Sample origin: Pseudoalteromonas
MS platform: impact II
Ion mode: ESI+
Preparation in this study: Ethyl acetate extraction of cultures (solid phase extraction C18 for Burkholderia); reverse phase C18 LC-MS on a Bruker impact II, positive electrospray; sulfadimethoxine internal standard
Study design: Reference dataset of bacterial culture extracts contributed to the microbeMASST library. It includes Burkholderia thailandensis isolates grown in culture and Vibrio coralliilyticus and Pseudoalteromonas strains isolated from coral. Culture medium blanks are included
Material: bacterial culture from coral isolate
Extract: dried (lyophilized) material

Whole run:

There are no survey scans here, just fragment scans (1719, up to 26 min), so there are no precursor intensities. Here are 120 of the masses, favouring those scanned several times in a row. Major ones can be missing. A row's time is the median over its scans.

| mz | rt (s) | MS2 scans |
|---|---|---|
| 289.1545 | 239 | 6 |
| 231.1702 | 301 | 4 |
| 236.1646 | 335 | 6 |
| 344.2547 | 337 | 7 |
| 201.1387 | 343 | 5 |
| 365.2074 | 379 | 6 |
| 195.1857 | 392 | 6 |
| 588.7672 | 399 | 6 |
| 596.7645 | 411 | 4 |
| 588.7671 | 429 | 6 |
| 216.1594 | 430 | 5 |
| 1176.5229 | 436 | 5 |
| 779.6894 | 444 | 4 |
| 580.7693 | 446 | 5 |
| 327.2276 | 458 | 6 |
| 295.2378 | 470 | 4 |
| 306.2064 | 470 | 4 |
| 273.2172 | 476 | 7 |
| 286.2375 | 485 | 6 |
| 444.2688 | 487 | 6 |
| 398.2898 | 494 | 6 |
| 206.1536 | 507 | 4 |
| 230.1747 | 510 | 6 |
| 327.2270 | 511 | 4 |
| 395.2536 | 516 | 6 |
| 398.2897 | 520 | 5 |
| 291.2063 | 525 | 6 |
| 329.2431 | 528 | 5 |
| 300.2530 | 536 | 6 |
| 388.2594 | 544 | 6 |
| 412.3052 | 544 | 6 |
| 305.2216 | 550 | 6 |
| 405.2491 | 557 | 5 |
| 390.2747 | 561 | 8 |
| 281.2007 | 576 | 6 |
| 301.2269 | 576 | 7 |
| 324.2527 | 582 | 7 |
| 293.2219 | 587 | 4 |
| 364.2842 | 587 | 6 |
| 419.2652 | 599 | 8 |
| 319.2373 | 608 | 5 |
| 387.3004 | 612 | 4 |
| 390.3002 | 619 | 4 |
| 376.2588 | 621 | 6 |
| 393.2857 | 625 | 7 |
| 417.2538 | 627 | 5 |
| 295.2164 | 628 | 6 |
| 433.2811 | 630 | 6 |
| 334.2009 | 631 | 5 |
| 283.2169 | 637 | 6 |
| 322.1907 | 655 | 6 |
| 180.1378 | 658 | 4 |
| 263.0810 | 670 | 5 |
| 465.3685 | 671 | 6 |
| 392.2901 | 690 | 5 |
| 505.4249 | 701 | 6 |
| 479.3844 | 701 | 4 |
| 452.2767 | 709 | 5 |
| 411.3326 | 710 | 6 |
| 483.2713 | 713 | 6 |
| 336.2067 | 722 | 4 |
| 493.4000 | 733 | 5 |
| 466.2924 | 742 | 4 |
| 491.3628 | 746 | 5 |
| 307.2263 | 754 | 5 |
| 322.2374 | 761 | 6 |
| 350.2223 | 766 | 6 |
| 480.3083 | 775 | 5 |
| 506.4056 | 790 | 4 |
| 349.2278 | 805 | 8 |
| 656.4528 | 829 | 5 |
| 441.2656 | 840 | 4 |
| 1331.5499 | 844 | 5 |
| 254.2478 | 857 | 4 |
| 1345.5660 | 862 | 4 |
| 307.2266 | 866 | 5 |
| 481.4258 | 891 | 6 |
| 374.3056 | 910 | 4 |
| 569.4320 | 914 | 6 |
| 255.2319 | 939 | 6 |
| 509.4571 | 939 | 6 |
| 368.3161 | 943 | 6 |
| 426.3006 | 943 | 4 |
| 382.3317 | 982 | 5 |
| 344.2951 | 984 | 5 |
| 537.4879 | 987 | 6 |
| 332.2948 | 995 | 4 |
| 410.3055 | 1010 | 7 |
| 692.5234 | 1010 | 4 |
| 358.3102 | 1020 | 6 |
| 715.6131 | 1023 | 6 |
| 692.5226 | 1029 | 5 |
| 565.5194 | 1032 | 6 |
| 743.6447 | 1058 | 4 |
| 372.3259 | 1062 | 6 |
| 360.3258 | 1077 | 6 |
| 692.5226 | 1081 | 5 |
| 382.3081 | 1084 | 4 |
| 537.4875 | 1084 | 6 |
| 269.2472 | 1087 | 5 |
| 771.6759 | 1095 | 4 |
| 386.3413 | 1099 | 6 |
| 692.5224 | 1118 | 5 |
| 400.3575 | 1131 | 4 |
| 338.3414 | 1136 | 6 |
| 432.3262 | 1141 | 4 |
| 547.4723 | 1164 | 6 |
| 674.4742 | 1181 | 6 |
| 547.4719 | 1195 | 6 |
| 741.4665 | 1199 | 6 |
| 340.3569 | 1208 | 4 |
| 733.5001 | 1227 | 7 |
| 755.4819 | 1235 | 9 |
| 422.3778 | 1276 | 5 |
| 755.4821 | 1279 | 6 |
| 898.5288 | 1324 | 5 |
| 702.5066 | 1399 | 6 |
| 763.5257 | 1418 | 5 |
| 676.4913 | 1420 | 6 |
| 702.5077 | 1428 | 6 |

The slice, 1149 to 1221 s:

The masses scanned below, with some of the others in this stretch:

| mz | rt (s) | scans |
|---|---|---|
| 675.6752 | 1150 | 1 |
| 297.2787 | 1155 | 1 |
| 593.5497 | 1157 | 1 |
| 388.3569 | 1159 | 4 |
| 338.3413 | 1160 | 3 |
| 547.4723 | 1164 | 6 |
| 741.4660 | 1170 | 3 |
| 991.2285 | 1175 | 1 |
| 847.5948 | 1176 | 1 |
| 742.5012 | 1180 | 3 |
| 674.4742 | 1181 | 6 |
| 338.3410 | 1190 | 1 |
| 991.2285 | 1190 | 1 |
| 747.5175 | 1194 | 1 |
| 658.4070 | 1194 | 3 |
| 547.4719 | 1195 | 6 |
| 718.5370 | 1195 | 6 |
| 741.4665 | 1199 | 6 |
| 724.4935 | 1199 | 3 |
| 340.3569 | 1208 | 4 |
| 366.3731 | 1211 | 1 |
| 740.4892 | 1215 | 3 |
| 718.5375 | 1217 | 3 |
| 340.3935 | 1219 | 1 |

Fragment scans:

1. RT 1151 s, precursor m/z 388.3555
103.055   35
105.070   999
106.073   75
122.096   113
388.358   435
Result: [M+H]+ of C26H45NO; a weak lead is N-(2-phenylethyl)octadecanamide, CCCCCCCCCCCCCCCCCC(=O)NCCc1ccccc1 or something close to it. The candidate was generated in silico. Estimated probability 0.62. Class: Fatty Acyls.
Annotated peaks: 105.070 C8H9+; 122.096 C8H12N+; 388.358 precursor

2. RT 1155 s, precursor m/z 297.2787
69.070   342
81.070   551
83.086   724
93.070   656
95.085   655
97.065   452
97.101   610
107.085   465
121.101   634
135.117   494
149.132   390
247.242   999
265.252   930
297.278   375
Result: The ion is C19H37O2+. Estimated probability 1.00. Class: Fatty Acyls.
Annotated peaks: 69.070 C5H9+; 81.070 C6H9+; 83.086 C6H11+; 93.070 C7H9+; 95.085 C7H11+; 97.065 C6H9O+; 97.101 C7H13+; 107.085 C8H11+; 121.101 C9H13+; 135.117 C10H15+; 149.132 C11H17+; 247.242 C18H31+; 265.252 C18H33O+; 297.278 precursor

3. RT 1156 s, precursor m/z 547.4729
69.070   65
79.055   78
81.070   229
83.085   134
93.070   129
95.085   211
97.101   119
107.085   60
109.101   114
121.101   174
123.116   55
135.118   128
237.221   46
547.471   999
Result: Ion formula probably C35H63O4+.
Annotated peaks: 69.070 C5H9+; 79.055 C6H7+; 81.070 C6H9+; 83.085 C6H11+; 93.070 C7H9+; 95.085 C7H11+; 97.101 C7H13+; 107.085 C8H11+; 109.101 C8H13+; 121.101 C9H13+; 123.116 C9H15+; 135.118 C10H15+; 237.221 C16H29O+; 547.471 precursor

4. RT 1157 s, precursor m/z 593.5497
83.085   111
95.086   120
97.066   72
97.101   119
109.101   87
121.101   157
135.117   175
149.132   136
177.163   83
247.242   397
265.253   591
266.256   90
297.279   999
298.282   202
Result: The ion is C38H73O4+. Estimated probability 0.98. Class: Fatty Acyls.
Annotated peaks: 83.085 C6H11+; 95.086 C7H11+; 97.066 C6H9O+; 97.101 C7H13+; 109.101 C8H13+; 121.101 C9H13+; 135.117 C10H15+; 149.132 C11H17+; 177.163 C13H21+; 247.242 C18H31+; 265.253 C18H33O+; 297.279 C19H37O2+

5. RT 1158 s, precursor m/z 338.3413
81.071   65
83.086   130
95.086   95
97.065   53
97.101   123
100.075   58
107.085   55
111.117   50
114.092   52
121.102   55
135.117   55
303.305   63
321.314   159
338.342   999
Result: C22H44NO+; most likely C22H43NO as [M+H]+. No structure assigned. Estimated probability 0.96. Class: Fatty Acyls.
Annotated peaks: 81.071 C6H9+; 83.086 C6H11+; 95.086 C7H11+; 97.065 C6H9O+; 97.101 C7H13+; 100.075 C5H10NO+; 107.085 C8H11+; 111.117 C8H15+; 114.092 C6H12NO+; 121.102 C9H13+; 135.117 C10H15+; 303.305 C22H39+; 321.314 C22H41O+; 338.342 precursor

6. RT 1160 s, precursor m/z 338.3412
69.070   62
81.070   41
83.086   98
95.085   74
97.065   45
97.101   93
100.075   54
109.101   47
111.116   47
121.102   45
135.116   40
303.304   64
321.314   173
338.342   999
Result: C22H44NO+; most likely C22H43NO as [M+H]+. No structure assigned. Estimated probability 0.94. Class: Fatty Acyls.
Annotated peaks: 69.070 C5H9+; 81.070 C6H9+; 83.086 C6H11+; 95.085 C7H11+; 97.065 C6H9O+; 97.101 C7H13+; 100.075 C5H10NO+; 109.101 C8H13+; 111.116 C8H15+; 121.102 C9H13+; 135.116 C10H15+; 303.304 C22H39+; 321.314 C22H41O+; 338.342 precursor

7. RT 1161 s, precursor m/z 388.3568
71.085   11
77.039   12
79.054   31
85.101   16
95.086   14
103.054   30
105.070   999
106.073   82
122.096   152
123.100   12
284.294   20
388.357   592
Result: [M+H]+ of C26H45NO; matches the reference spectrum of CCCCCCCCCCCCCCCCCC(=O)NCCc1ccccc1. Chain isomers are possible.
Annotated peaks: 71.085 C5H11+; 79.054 C6H7+; 85.101 C6H13+; 95.086 C7H11+; 103.054 C8H7+; 105.070 C8H9+; 122.096 C8H12N+; 284.294 C18H38NO+; 388.357 precursor

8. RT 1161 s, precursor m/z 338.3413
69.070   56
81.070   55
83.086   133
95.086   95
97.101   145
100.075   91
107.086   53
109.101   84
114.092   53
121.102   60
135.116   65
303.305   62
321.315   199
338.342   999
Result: C22H44NO+; most likely C22H43NO as [M+H]+. No structure assigned. Estimated probability 0.94. Class: Fatty Acyls.
Annotated peaks: 69.070 C5H9+; 81.070 C6H9+; 83.086 C6H11+; 95.086 C7H11+; 97.101 C7H13+; 100.075 C5H10NO+; 107.086 C8H11+; 109.101 C8H13+; 114.092 C6H12NO+; 121.102 C9H13+; 135.116 C10H15+; 303.305 C22H39+; 321.315 C22H41O+; 338.342 precursor

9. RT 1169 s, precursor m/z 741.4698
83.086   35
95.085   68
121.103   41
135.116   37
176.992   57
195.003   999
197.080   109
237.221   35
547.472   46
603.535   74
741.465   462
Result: C38H71NaO10P+; most likely C38H71O10P as [M+Na]+. No structure assigned. Estimated probability 0.96. Class: Glycerophospholipids.
Annotated peaks: 95.085 C7H11+; 176.992 C3H7NaO5P+; 195.003 C3H9NaO6P+; 197.080 C10H13O4+; 741.465 precursor

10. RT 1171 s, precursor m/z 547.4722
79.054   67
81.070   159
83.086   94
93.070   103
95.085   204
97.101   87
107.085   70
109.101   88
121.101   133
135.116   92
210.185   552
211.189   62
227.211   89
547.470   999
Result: Small ions: 135.116 C10H15+, 121.101 C9H13+, 109.101 C8H13+, 107.085 C8H11+, 97.101 C7H13+, 95.085 C7H11+, 93.070 C7H9+, 83.086 C6H11+, 81.070 C6H9+, 79.054 C6H7+. No formula scored well. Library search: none.

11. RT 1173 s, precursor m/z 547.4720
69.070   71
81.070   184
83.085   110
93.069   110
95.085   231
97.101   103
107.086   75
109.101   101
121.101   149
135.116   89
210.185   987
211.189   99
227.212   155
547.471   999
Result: Small ions: 135.116 C10H15+, 121.101 C9H13+, 109.101 C8H13+, 107.086 C8H11+, 97.101 C7H13+, 95.085 C7H11+, 93.069 C7H9+, 83.085 C6H11+, 81.070 C6H9+, 69.070 C5H9+. No formula scored well. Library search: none.

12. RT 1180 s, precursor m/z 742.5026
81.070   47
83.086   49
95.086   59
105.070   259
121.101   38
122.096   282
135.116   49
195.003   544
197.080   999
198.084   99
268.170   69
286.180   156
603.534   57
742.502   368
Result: Small ions: 122.096 C8H12N+, 105.070 C8H9+, 95.086 C7H11+. No formula scored well. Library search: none.

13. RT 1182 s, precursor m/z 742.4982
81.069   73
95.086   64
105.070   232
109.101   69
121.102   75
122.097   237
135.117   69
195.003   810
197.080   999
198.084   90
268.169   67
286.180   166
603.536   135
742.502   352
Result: Small ions: 135.117 C10H15+, 122.097 C8H12N+, 109.101 C8H13+, 105.070 C8H9+, 95.086 C7H11+, 81.069 C6H9+. No formula scored well. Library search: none.

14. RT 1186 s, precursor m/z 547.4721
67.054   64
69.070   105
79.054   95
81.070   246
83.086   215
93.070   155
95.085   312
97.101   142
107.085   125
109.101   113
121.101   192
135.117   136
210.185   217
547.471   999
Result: Ion formula probably C35H63O4+.
Annotated peaks: 67.054 C5H7+; 69.070 C5H9+; 79.054 C6H7+; 81.070 C6H9+; 83.086 C6H11+; 93.070 C7H9+; 95.085 C7H11+; 97.101 C7H13+; 107.085 C8H11+; 109.101 C8H13+; 121.101 C9H13+; 135.117 C10H15+; 547.471 precursor

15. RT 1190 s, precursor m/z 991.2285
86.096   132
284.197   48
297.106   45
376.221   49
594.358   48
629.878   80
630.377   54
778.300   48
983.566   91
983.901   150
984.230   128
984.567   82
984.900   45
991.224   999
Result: Small ions: 86.096 C5H12N+. No formula scored well. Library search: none.

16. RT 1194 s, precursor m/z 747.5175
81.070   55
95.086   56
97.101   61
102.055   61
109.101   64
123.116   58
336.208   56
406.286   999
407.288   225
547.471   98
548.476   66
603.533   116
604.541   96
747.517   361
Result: C40H76O10P+; most likely C40H75O10P as [M+H]+. No structure assigned. This scan alone may not settle the call. Estimated probability 0.73.
Annotated peaks: 81.070 C6H9+; 95.086 C7H11+; 97.101 C7H13+; 109.101 C8H13+; 123.116 C9H15+; 547.471 C35H63O4+; 603.533 C39H71O4+; 747.517 precursor

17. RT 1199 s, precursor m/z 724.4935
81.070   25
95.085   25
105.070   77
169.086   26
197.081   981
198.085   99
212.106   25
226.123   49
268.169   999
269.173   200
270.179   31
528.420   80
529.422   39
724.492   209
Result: Ion formula probably C40H71NO8P+. This scan alone may not settle the call. Estimated probability 0.72.
Annotated peaks: 105.070 C8H9+; 197.081 C10H13O4+; 226.123 C15H16NO+; 268.169 C18H22NO+; 724.492 precursor

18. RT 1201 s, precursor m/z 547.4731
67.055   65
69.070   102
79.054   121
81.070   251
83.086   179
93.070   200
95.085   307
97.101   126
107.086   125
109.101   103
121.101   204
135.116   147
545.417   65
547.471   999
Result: Ion formula probably C35H63O4+.
Annotated peaks: 67.055 C5H7+; 69.070 C5H9+; 79.054 C6H7+; 81.070 C6H9+; 83.086 C6H11+; 93.070 C7H9+; 95.085 C7H11+; 97.101 C7H13+; 107.086 C8H11+; 109.101 C8H13+; 121.101 C9H13+; 135.116 C10H15+; 547.471 precursor

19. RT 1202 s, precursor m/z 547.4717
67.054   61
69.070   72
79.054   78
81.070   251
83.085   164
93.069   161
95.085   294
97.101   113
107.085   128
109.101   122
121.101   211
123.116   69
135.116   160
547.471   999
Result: The ion is C35H63O4+. Estimated probability 0.99. Class: Glycerolipids.
Annotated peaks: 67.054 C5H7+; 69.070 C5H9+; 79.054 C6H7+; 81.070 C6H9+; 83.085 C6H11+; 93.069 C7H9+; 95.085 C7H11+; 97.101 C7H13+; 107.085 C8H11+; 109.101 C8H13+; 121.101 C9H13+; 123.116 C9H15+; 135.116 C10H15+; 547.471 precursor

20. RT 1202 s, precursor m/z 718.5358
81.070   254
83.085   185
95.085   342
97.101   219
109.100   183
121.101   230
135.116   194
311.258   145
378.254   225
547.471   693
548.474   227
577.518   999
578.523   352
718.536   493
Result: Fragments are those of a phosphatidylethanolamine. Mass fits PE 34:1, C39H76NO8P, as [M+H]+.
Annotated peaks: 81.070 C6H9+; 83.085 C6H11+; 95.085 C7H11+; 97.101 C7H13+; 109.100 C8H13+; 121.101 C9H13+; 135.116 C10H15+; 311.258 C19H35O3+; 547.471 C35H63O4+; 577.518 C37H69O4+; 718.536 precursor

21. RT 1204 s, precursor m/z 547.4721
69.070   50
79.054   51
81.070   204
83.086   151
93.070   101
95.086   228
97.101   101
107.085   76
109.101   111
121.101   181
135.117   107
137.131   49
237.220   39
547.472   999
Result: The ion is C35H63O4+. Estimated probability 0.99. Class: Glycerolipids.
Annotated peaks: 69.070 C5H9+; 79.054 C6H7+; 81.070 C6H9+; 83.086 C6H11+; 93.070 C7H9+; 95.086 C7H11+; 97.101 C7H13+; 107.085 C8H11+; 109.101 C8H13+; 121.101 C9H13+; 135.117 C10H15+; 237.220 C16H29O+; 547.472 precursor

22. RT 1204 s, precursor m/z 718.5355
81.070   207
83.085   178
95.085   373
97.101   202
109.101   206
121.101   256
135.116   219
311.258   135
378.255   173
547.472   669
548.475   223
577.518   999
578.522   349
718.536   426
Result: phosphatidylethanolamine; PE 34:1; C39H76NO8P; [M+H]+.
Annotated peaks: 81.070 C6H9+; 83.085 C6H11+; 95.085 C7H11+; 97.101 C7H13+; 109.101 C8H13+; 121.101 C9H13+; 135.116 C10H15+; 311.258 C19H35O3+; 547.472 C35H63O4+; 577.518 C37H69O4+; 718.536 precursor

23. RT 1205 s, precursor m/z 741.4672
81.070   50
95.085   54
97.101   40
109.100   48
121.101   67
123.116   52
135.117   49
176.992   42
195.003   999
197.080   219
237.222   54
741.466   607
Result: C38H71NaO10P+; most likely C38H71O10P as [M+Na]+. No structure assigned. Estimated probability 0.95. Class: Glycerophospholipids.
Annotated peaks: 81.070 C6H9+; 95.085 C7H11+; 97.101 C7H13+; 109.100 C8H13+; 121.101 C9H13+; 123.116 C9H15+; 135.117 C10H15+; 176.992 C3H7NaO5P+; 195.003 C3H9NaO6P+; 197.080 C10H13O4+; 237.222 C16H29O+; 741.466 precursor

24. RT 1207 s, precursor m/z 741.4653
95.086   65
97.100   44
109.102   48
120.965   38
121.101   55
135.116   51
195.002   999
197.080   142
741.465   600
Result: C38H71NaO10P+; most likely C38H71O10P as [M+Na]+. No structure assigned. Estimated probability 0.95. Class: Glycerophospholipids.
Annotated peaks: 95.086 C7H11+; 97.100 C7H13+; 109.102 C8H13+; 121.101 C9H13+; 135.116 C10H15+; 195.002 C3H9NaO6P+; 197.080 C10H13O4+; 741.465 precursor

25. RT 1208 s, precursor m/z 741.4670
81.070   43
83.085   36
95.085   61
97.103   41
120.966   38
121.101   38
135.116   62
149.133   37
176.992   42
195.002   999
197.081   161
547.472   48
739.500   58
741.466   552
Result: C38H71NaO10P+; most likely C38H71O10P as [M+Na]+. No structure assigned. Estimated probability 0.96. Class: Glycerophospholipids.
Annotated peaks: 81.070 C6H9+; 95.085 C7H11+; 135.116 C10H15+; 176.992 C3H7NaO5P+; 195.002 C3H9NaO6P+; 197.081 C10H13O4+; 741.466 precursor

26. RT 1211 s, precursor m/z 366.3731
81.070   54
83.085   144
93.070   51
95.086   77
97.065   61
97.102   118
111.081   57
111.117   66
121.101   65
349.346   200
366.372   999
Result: The ion is C24H48NO+. Estimated probability 1.00. Class: Fatty Acyls.
Annotated peaks: 81.070 C6H9+; 83.085 C6H11+; 93.070 C7H9+; 95.086 C7H11+; 97.065 C6H9O+; 97.102 C7H13+; 111.081 C7H11O+; 111.117 C8H15+; 121.101 C9H13+; 349.346 C24H45O+; 366.372 precursor

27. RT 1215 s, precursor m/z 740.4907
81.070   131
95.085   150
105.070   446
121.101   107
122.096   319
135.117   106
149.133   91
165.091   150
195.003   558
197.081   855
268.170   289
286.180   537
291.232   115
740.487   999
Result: Small ions: 149.133 C11H17+, 135.117 C10H15+, 122.096 C8H12N+, 121.101 C9H13+, 105.070 C8H9+, 95.085 C7H11+, 81.070 C6H9+. No formula scored well. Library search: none.

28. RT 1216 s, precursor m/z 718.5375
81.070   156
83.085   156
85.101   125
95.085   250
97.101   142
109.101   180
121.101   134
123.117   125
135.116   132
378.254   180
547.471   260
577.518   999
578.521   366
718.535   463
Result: PE 34:1, C39H76NO8P, [M+H]+; phosphatidylethanolamine by its class-specific fragments.
Annotated peaks: 81.070 C6H9+; 83.085 C6H11+; 85.101 C6H13+; 95.085 C7H11+; 97.101 C7H13+; 109.101 C8H13+; 121.101 C9H13+; 123.117 C9H15+; 135.116 C10H15+; 547.471 C35H63O4+; 577.518 C37H69O4+; 718.535 precursor

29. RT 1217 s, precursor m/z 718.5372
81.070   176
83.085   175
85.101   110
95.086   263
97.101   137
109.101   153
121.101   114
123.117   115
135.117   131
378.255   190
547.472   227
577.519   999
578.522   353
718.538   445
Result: Level 3: PE 34:1 | C39H76NO8P | [M+H]+.
Annotated peaks: 81.070 C6H9+; 83.085 C6H11+; 85.101 C6H13+; 95.086 C7H11+; 97.101 C7H13+; 109.101 C8H13+; 121.101 C9H13+; 123.117 C9H15+; 135.117 C10H15+; 547.472 C35H63O4+; 577.519 C37H69O4+; 718.538 precursor

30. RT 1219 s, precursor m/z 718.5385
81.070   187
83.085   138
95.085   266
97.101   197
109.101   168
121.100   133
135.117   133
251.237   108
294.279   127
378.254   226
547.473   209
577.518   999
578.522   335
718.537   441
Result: Fragments are those of a phosphatidylethanolamine. Mass fits PE 34:1, C39H76NO8P, as [M+H]+.
Annotated peaks: 81.070 C6H9+; 83.085 C6H11+; 95.085 C7H11+; 97.101 C7H13+; 109.101 C8H13+; 121.100 C9H13+; 135.117 C10H15+; 251.237 C17H31O+; 294.279 C19H36NO+; 547.473 C35H63O4+; 577.518 C37H69O4+; 718.537 precursor

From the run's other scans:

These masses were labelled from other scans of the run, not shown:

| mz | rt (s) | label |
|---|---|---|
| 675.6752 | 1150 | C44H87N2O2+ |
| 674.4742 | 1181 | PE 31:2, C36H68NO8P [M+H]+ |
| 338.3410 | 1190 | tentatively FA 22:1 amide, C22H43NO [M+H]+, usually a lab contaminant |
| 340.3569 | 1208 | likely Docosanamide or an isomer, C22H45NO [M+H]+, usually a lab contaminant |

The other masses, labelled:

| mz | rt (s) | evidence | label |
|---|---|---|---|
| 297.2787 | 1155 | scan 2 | C19H37O2+ |
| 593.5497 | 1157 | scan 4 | C38H73O4+ |
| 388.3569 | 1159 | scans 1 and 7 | putatively CCCCCCCCCCCCCCCCCC(=O)NCCc1ccccc1 or an isomer, C26H45NO [M+H]+ |
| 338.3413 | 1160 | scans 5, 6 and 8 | probably C22H43NO [M+H]+ |
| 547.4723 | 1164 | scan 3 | tentatively C35H63O4+ |
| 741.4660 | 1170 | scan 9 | probably C38H71O10P [M+Na]+ |
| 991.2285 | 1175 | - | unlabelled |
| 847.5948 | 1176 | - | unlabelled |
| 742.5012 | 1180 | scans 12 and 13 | unlabelled |
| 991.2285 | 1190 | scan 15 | unlabelled |
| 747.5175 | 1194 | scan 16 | probably C40H75O10P [M+H]+ |
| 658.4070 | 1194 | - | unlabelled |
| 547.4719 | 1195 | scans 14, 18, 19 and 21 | tentatively C35H63O4+ |
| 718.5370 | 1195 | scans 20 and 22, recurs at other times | PE 34:1, C39H76NO8P [M+H]+ (perhaps background, or a peak's tail) |
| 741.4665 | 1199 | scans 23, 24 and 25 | probably C38H71O10P [M+Na]+ |
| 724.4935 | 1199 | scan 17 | tentatively C40H71NO8P+ |
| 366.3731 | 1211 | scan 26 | C24H48NO+ |
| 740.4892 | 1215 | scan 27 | unlabelled |
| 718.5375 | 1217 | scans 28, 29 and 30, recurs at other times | PE 34:1, C39H76NO8P [M+H]+ (perhaps background, or a peak's tail) |
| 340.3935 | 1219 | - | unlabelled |